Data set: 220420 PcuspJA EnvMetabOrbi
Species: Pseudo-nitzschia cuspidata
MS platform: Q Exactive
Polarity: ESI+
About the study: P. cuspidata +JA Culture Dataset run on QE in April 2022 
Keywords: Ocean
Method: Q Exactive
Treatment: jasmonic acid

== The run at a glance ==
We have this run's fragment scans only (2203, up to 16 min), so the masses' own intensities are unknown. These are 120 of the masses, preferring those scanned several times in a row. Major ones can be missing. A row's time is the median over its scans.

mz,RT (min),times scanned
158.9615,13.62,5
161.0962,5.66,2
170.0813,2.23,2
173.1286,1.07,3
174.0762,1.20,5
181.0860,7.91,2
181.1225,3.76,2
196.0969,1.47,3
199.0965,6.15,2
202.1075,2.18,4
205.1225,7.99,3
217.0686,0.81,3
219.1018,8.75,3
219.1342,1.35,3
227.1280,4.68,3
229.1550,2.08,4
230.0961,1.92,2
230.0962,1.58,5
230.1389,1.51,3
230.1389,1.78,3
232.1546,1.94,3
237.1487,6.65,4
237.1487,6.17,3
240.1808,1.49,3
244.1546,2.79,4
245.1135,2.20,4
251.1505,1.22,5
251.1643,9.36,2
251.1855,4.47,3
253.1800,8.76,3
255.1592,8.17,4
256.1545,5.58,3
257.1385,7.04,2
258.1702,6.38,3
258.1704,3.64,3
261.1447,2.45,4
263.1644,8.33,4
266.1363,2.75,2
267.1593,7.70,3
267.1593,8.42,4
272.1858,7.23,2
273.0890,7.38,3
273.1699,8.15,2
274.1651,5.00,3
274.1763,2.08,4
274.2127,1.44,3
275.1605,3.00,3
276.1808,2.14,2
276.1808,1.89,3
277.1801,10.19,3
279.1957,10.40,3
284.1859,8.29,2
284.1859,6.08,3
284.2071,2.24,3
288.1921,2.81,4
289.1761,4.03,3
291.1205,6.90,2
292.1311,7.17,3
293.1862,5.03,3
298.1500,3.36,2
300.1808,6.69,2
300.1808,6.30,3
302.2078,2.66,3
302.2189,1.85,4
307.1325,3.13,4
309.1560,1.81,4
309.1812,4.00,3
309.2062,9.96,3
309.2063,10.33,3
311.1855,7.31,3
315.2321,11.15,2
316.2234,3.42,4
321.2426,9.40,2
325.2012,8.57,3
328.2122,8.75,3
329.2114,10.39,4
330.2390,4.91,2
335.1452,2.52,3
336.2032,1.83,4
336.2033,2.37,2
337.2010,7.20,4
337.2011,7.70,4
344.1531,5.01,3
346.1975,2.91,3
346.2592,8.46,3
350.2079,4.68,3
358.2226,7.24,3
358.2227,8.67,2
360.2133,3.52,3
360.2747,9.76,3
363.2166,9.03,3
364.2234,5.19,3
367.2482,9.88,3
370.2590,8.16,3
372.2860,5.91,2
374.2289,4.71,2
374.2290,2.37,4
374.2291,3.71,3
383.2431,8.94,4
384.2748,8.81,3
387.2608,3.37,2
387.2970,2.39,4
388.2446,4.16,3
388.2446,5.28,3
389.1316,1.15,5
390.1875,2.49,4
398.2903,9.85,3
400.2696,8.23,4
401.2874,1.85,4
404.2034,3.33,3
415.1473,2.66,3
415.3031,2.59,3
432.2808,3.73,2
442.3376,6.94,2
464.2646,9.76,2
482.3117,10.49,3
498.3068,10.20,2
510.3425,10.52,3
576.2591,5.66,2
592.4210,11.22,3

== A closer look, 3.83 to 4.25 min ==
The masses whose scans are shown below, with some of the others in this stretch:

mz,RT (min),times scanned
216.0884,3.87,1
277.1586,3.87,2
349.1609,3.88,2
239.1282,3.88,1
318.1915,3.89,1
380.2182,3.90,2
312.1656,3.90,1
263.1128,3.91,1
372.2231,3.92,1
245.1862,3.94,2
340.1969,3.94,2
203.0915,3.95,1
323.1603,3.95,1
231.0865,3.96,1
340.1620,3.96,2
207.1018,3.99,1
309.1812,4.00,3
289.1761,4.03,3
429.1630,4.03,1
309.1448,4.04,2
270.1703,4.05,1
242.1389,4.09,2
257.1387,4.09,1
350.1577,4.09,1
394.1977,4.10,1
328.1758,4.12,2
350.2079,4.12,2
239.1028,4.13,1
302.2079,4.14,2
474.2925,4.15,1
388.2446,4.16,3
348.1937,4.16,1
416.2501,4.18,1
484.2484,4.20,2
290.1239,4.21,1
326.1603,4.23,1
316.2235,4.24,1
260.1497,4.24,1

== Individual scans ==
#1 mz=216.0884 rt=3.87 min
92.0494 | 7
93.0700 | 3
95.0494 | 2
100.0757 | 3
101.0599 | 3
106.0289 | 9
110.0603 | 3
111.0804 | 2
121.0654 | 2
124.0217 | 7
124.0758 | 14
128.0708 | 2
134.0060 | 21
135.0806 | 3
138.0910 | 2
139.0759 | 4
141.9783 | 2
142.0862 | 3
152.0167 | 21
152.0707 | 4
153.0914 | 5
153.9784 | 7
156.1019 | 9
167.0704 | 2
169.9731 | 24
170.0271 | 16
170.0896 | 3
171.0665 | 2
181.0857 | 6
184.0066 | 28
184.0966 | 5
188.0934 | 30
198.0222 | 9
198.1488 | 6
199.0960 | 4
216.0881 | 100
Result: Losses from the precursor: CO to 188.0934. Fragments with one fitting formula: 171.0665 C9H7N4+, 167.0704 C9H11O3+, 156.1019 C8H14NO2+, 153.0914 C9H13O2+, 152.0707 C8H10NO2+, 142.0862 C7H12NO2+, 139.0759 C8H11O2+, 135.0806 C9H11O+, 128.0708 C6H10NO2+, 124.0758 C7H10NO+, 111.0804 C7H11O+, 110.0603 C6H8NO+, 101.0599 C5H9O2+, 100.0757 C5H10NO+, 95.0494 C6H7O+, 93.0700 C7H9+, 92.0494 C6H6N+.

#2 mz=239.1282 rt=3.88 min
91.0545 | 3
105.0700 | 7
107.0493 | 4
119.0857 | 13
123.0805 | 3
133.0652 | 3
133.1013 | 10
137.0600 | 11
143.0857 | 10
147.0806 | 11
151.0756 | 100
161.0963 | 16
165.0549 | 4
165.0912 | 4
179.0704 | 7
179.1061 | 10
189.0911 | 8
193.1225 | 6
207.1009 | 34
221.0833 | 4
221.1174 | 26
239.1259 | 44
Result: Ion formula C13H19O4+; adduct and structure open. Estimated probability 1.00.
Peak formulas, by exact mass: 239.1259: C13H19O4+ (precursor); 221.1174: C13H17O3+ loss of H2O; 207.1009: C12H15O3+ loss of CH4O; 193.1225: C12H17O2+ loss of CH2O2; 189.0911: C12H13O2+; 179.1061: C11H15O2+ loss of C2H4O2; 179.0704: C10H11O3+ loss of C3H8O; 161.0963: C11H13O+ loss of C2H6O3; 151.0756: C9H11O2+ loss of C4H8O2; 147.0806: C10H11O+ loss of C3H8O3; 143.0857: C11H11+; 137.0600: C8H9O2+; 119.0857: C9H11+; 105.0700: C8H9+

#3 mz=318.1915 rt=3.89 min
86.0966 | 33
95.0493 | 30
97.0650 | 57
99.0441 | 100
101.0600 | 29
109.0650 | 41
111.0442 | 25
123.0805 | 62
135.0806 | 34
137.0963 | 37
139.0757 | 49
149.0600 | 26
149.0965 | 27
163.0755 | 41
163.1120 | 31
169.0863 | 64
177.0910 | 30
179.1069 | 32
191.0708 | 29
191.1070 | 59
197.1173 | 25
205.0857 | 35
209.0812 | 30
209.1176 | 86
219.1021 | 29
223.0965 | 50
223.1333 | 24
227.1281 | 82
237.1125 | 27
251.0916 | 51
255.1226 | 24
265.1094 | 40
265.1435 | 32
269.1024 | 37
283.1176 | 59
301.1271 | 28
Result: Ion formula C15H28NO6+; adduct and structure open. A better scan would help confirm this. Estimated probability 0.91.
Peak formulas, by exact mass: 265.1435: C15H21O4+ loss of 2 H2O + NH3; 255.1226: C13H19O5+; 237.1125: C13H17O4+; 227.1281: C12H19O4+ loss of C3H9NO2; 223.1333: C13H19O3+; 223.0965: C12H15O4+; 219.1021: C13H15O3+; 209.1176: C12H17O3+; 205.0857: C12H13O3+; 197.1173: C11H17O3+; 191.1070: C12H15O2+; 169.0863: C9H13O3+; 163.1120: C11H15O+; 163.0755: C10H11O2+; 149.0965: C10H13O+; 149.0600: C9H9O2+; 139.0757: C8H11O2+; 137.0963: C9H13O+; 135.0806: C9H11O+; 111.0442: C6H7O2+; 109.0650: C7H9O+; 101.0600: C5H9O2+; 99.0441: C5H7O2+; 97.0650: C6H9O+; 95.0493: C6H7O+

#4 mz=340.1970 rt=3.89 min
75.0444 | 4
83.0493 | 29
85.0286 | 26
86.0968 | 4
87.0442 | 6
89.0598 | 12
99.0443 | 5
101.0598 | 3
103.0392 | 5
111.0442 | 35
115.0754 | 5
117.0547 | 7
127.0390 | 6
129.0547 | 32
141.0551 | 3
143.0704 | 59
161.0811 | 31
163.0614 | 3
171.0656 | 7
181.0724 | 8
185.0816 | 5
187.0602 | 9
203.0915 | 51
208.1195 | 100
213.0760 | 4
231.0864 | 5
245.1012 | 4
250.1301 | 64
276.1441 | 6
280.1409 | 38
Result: Fragments with one fitting formula: 161.0811 C7H13O4+, 129.0547 C6H9O3+, 127.0390 C6H7O3+, 117.0547 C5H9O3+, 111.0442 C6H7O2+, 89.0598 C4H9O2+, 87.0442 C4H7O2+, 85.0286 C4H5O2+, 83.0493 C5H7O+.

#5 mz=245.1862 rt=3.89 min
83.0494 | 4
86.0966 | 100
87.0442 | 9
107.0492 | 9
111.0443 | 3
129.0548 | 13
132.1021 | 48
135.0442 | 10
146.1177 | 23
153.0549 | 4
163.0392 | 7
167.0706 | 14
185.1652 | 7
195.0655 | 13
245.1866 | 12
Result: C12H25N2O3+; most likely C12H24N2O3 as [M+H]+. No structure assigned. Estimated probability 0.99. Class: Carboxylic acids and derivatives.
Peak formulas, by exact mass: 245.1866: C12H25N2O3+ (precursor); 185.1652: C10H21N2O+ loss of C2H4O2; 146.1177: C7H16NO2+ loss of C5H9NO; 132.1021: C6H14NO2+; 129.0548: C6H9O3+; 107.0492: C7H7O+; 87.0442: C4H7O2+; 86.0966: C5H12N+; 83.0494: C5H7O+

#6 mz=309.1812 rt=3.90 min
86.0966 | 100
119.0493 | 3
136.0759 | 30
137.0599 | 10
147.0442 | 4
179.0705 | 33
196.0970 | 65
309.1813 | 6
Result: Level 3: related to the [M+H]+ ion of Ile-Tyr, CCC(C)C(N)C(=O)NC(Cc1ccc(O)cc1)C(=O)O, with +CH2 (+14.0157 Da). So [M+H]+ of C16H24N2O4. Reads as one more CH2 (methylated form or homolog).
Peak formulas, by exact mass: 309.1813: C16H25N2O4+ (precursor); 196.0970: C10H14NO3+; 179.0705: C10H11O3+; 147.0442: C9H7O2+; 137.0599: C8H9O2+; 136.0759: C8H10NO+; 119.0493: C8H7O+; 86.0966: C5H12N+

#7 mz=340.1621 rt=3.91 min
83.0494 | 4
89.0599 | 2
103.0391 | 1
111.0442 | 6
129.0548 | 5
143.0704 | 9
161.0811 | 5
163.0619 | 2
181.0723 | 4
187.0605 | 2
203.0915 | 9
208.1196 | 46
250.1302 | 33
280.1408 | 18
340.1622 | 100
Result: Losses from the precursor: C2H4O2 to 280.1408, C5H8O4 to 208.1196. Fragments with one fitting formula: 161.0811 C7H13O4+, 143.0704 C7H11O3+, 129.0548 C6H9O3+, 111.0442 C6H7O2+, 83.0494 C5H7O+.

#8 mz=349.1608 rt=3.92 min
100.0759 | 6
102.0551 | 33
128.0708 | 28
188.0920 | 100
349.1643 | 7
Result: C14H25N2O8+; most likely C14H24N2O8 as [M+H]+. No structure assigned. Estimated probability 0.98. Class: Carboxylic acids and derivatives.
Peak formulas, by exact mass: 349.1643: C14H25N2O8+ (precursor); 188.0920: C8H14NO4+; 128.0708: C6H10NO2+; 102.0551: C4H8NO2+; 100.0759: C5H10NO+
Ranked candidates for C14H24N2O8 [M+H]+: O=C(O)CCN(CCC(=O)O)CCN(CCC(=O)O)CCC(=O)O (0.30); COC(=O)CN(CCN(CC(=O)OC)CC(=O)OC)CC(=O)OC (0.27); other (0.43)

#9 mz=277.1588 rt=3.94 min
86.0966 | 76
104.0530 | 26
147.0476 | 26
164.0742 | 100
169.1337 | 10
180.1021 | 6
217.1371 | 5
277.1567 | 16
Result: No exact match. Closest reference: Leu-met, CSCCC(NC(=O)C(N)CC(C)C)C(=O)O ([M+H]+ 263.1424), shifted by +14.0157 (+CH2). Ion C12H25N2O3S+, neutral C12H24N2O3S. The link is tentative.
Peak formulas, by exact mass: 277.1567: C12H25N2O3S+ (precursor); 169.1337: C9H17N2O+; 164.0742: C6H14NO2S+; 147.0476: C6H11O2S+; 104.0530: C4H10NS+; 86.0966: C5H12N+

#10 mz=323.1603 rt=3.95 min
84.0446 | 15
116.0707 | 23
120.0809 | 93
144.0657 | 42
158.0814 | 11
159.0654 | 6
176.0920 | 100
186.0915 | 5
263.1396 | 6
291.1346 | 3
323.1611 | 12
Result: Likely COC(=O)CCC(NC(=O)C(N)Cc1ccccc1)C(=O)OC or a close isomer (C16H22N2O5, [M+H]+). Estimated probability 0.73. Class: Carboxylic acids and derivatives.
Peak formulas, by exact mass: 323.1611: C16H23N2O5+ (precursor); 263.1396: C14H19N2O3+ loss of C2H4O2; 186.0915: C12H12NO+; 176.0920: C7H14NO4+; 159.0654: C7H11O4+; 158.0814: C7H12NO3+; 144.0657: C6H10NO3+; 120.0809: C8H10N+; 116.0707: C5H10NO2+; 84.0446: C4H6NO+

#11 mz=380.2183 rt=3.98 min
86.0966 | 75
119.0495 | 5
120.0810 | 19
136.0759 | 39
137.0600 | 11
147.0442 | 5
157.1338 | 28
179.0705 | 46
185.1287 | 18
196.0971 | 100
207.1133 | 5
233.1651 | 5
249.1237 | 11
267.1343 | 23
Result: C19H30N3O5+; most likely C19H29N3O5 as [M+H]+. No structure assigned. Estimated probability 0.99. Class: Polypeptides.
Peak formulas, by exact mass: 267.1343: C13H19N2O4+; 249.1237: C13H17N2O3+; 233.1651: C14H21N2O+; 207.1133: C11H15N2O2+; 196.0971: C10H14NO3+; 185.1287: C9H17N2O2+; 179.0705: C10H11O3+; 157.1338: C8H17N2O+; 147.0442: C9H7O2+; 137.0600: C8H9O2+; 136.0759: C8H10NO+; 120.0810: C8H10N+; 119.0495: C8H7O+; 86.0966: C5H12N+

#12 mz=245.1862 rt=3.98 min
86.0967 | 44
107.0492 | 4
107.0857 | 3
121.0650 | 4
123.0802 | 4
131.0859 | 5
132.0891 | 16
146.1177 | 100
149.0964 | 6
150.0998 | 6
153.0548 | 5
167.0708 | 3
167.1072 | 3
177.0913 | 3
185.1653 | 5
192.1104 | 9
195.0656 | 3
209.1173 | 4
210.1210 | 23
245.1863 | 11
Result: C12H25N2O3+; most likely C12H24N2O3 as [M+H]+. No structure assigned. Estimated probability 0.92. Class: Carboxylic acids and derivatives. A better scan would help confirm this.
Peak formulas, by exact mass: 245.1863: C12H25N2O3+ (precursor); 185.1653: C10H21N2O+ loss of C2H4O2; 149.0964: C10H13O+; 146.1177: C7H16NO2+ loss of C5H9NO; 131.0859: C10H11+; 86.0967: C5H12N+

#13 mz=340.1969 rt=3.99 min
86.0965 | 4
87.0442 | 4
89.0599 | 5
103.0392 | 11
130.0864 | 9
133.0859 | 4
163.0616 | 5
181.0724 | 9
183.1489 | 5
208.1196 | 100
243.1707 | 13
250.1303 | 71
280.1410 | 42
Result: Fragments with one fitting formula: 130.0864 C6H12NO2+, 103.0392 C4H7O3+, 89.0599 C4H9O2+.

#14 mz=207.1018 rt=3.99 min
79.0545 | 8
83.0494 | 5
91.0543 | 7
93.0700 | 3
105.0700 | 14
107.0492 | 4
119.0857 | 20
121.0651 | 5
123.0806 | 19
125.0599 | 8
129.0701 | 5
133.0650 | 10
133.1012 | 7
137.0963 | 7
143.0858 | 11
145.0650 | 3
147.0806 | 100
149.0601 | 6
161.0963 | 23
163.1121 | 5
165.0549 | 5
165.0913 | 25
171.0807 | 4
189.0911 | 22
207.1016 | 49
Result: Ion formula C12H15O3+; adduct and structure open. Estimated probability 1.00.
Peak formulas, by exact mass: 207.1016: C12H15O3+ (precursor); 189.0911: C12H13O2+ loss of H2O; 171.0807: C12H11O+ loss of 2 H2O; 165.0913: C10H13O2+ loss of C2H2O; 165.0549: C9H9O3+ loss of C3H6; 163.1121: C11H15O+ loss of CO2; 161.0963: C11H13O+ loss of CH2O2; 149.0601: C9H9O2+ loss of C3H6O; 147.0806: C10H11O+ loss of C2H4O2; 143.0858: C11H11+ loss of CH2O2 + H2O; 137.0963: C9H13O+ loss of C3H2O2; 133.0650: C9H9O+ loss of C3H6O2; 129.0701: C10H9+ loss of C2H6O3; 125.0599: C7H9O2+ loss of C5H6O; 121.0651: C8H9O+ loss of C4H6O2; 119.0857: C9H11+ loss of C3H4O3; 105.0700: C8H9+; 91.0543: C7H7+; 83.0494: C5H7O+; 79.0545: C6H7+

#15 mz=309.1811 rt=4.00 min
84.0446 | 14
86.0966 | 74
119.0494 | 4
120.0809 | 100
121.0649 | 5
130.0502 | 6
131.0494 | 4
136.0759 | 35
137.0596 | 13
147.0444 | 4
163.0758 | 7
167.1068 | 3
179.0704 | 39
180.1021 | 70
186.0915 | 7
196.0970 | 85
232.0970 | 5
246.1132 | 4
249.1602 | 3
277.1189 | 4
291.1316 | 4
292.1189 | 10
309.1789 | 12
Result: C16H25N2O4+; most likely C16H24N2O4 as [M+H]+. No structure assigned. Estimated probability 0.94. Class: Carboxylic acids and derivatives.
Peak formulas, by exact mass: 309.1789: C16H25N2O4+ (precursor); 232.0970: C13H14NO3+; 196.0970: C10H14NO3+; 180.1021: C10H14NO2+; 179.0704: C10H11O3+; 163.0758: C10H11O2+; 137.0596: C8H9O2+; 136.0759: C8H10NO+; 131.0494: C9H7O+; 130.0502: C5H8NO3+; 121.0649: C8H9O+; 120.0809: C8H10N+; 86.0966: C5H12N+; 84.0446: C4H6NO+

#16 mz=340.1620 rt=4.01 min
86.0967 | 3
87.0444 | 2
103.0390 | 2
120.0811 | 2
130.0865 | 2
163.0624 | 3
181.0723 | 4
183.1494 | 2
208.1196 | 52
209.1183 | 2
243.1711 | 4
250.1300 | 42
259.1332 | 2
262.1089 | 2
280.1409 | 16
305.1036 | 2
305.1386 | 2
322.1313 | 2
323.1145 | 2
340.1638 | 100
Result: Losses from the precursor: C2H4O2 to 280.1409, C5H8O4 to 208.1196. Fragments with one fitting formula: 86.0967 C5H12N+.

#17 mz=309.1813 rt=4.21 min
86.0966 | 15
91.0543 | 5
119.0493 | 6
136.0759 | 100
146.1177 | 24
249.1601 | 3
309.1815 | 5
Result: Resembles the [M+H]+ spectrum of H-Tyr-Leu-OH (CC(C)CC(NC(=O)C(N)Cc1ccc(O)cc1)C(=O)O, m/z 295.1652); the precursor differs by +CH2. That gives C16H24N2O4 ([M+H]+). Reads as one more CH2 (methylated form or homolog). Treat the relationship as a lead only.
Peak formulas, by exact mass: 309.1815: C16H25N2O4+ (precursor); 249.1601: C14H21N2O2+ loss of C2H4O2; 146.1177: C7H16NO2+; 136.0759: C8H10NO+; 119.0493: C8H7O+; 91.0543: C7H7+; 86.0966: C5H12N+

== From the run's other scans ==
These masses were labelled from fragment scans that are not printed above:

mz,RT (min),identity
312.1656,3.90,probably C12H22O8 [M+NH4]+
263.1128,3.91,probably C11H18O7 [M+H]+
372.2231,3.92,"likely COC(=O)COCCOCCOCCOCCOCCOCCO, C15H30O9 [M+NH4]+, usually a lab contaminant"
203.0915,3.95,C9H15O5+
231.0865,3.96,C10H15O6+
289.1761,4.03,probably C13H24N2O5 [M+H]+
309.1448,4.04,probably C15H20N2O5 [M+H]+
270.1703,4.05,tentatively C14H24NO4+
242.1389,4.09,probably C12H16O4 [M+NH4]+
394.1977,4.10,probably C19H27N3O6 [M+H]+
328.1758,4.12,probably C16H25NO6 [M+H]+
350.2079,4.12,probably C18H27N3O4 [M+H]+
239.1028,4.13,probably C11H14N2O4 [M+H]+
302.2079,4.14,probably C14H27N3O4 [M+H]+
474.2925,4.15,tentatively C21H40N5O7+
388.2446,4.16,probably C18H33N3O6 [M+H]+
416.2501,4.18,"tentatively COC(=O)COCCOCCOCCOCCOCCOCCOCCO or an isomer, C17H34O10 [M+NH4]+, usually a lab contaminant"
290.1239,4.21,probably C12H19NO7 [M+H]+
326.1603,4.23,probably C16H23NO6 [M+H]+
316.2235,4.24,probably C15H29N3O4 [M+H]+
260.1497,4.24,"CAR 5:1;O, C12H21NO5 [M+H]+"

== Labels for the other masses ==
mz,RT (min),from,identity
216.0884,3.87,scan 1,no label
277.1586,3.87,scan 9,probably C12H24N2O3S [M+H]+
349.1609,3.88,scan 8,probably C14H24N2O8 [M+H]+
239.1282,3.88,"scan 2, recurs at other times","C13H19O4+ (perhaps background, or a peak's tail)"
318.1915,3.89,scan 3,probably C15H28NO6+
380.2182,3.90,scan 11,probably C19H29N3O5 [M+H]+
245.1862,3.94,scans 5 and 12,probably C12H24N2O3 [M+H]+
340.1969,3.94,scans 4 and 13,no label
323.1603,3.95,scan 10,"likely COC(=O)CCC(NC(=O)C(N)Cc1ccccc1)C(=O)OC or an isomer, C16H22N2O5 [M+H]+"
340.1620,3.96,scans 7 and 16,no label
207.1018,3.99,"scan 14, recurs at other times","C12H15O3+ (perhaps background, or a peak's tail)"
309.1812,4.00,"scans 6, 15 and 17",probably C16H24N2O4 [M+H]+
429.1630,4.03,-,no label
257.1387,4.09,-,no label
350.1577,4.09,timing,probably [M+Na]+ of the molecule that gives 328.1758 (C16H25NO6)
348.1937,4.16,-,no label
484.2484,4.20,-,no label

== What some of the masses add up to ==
- At 4.12 min, 2 masses probably come from one molecule, C16H25NO6: 328.1758 [M+H]+ and 350.1577 [M+Na]+.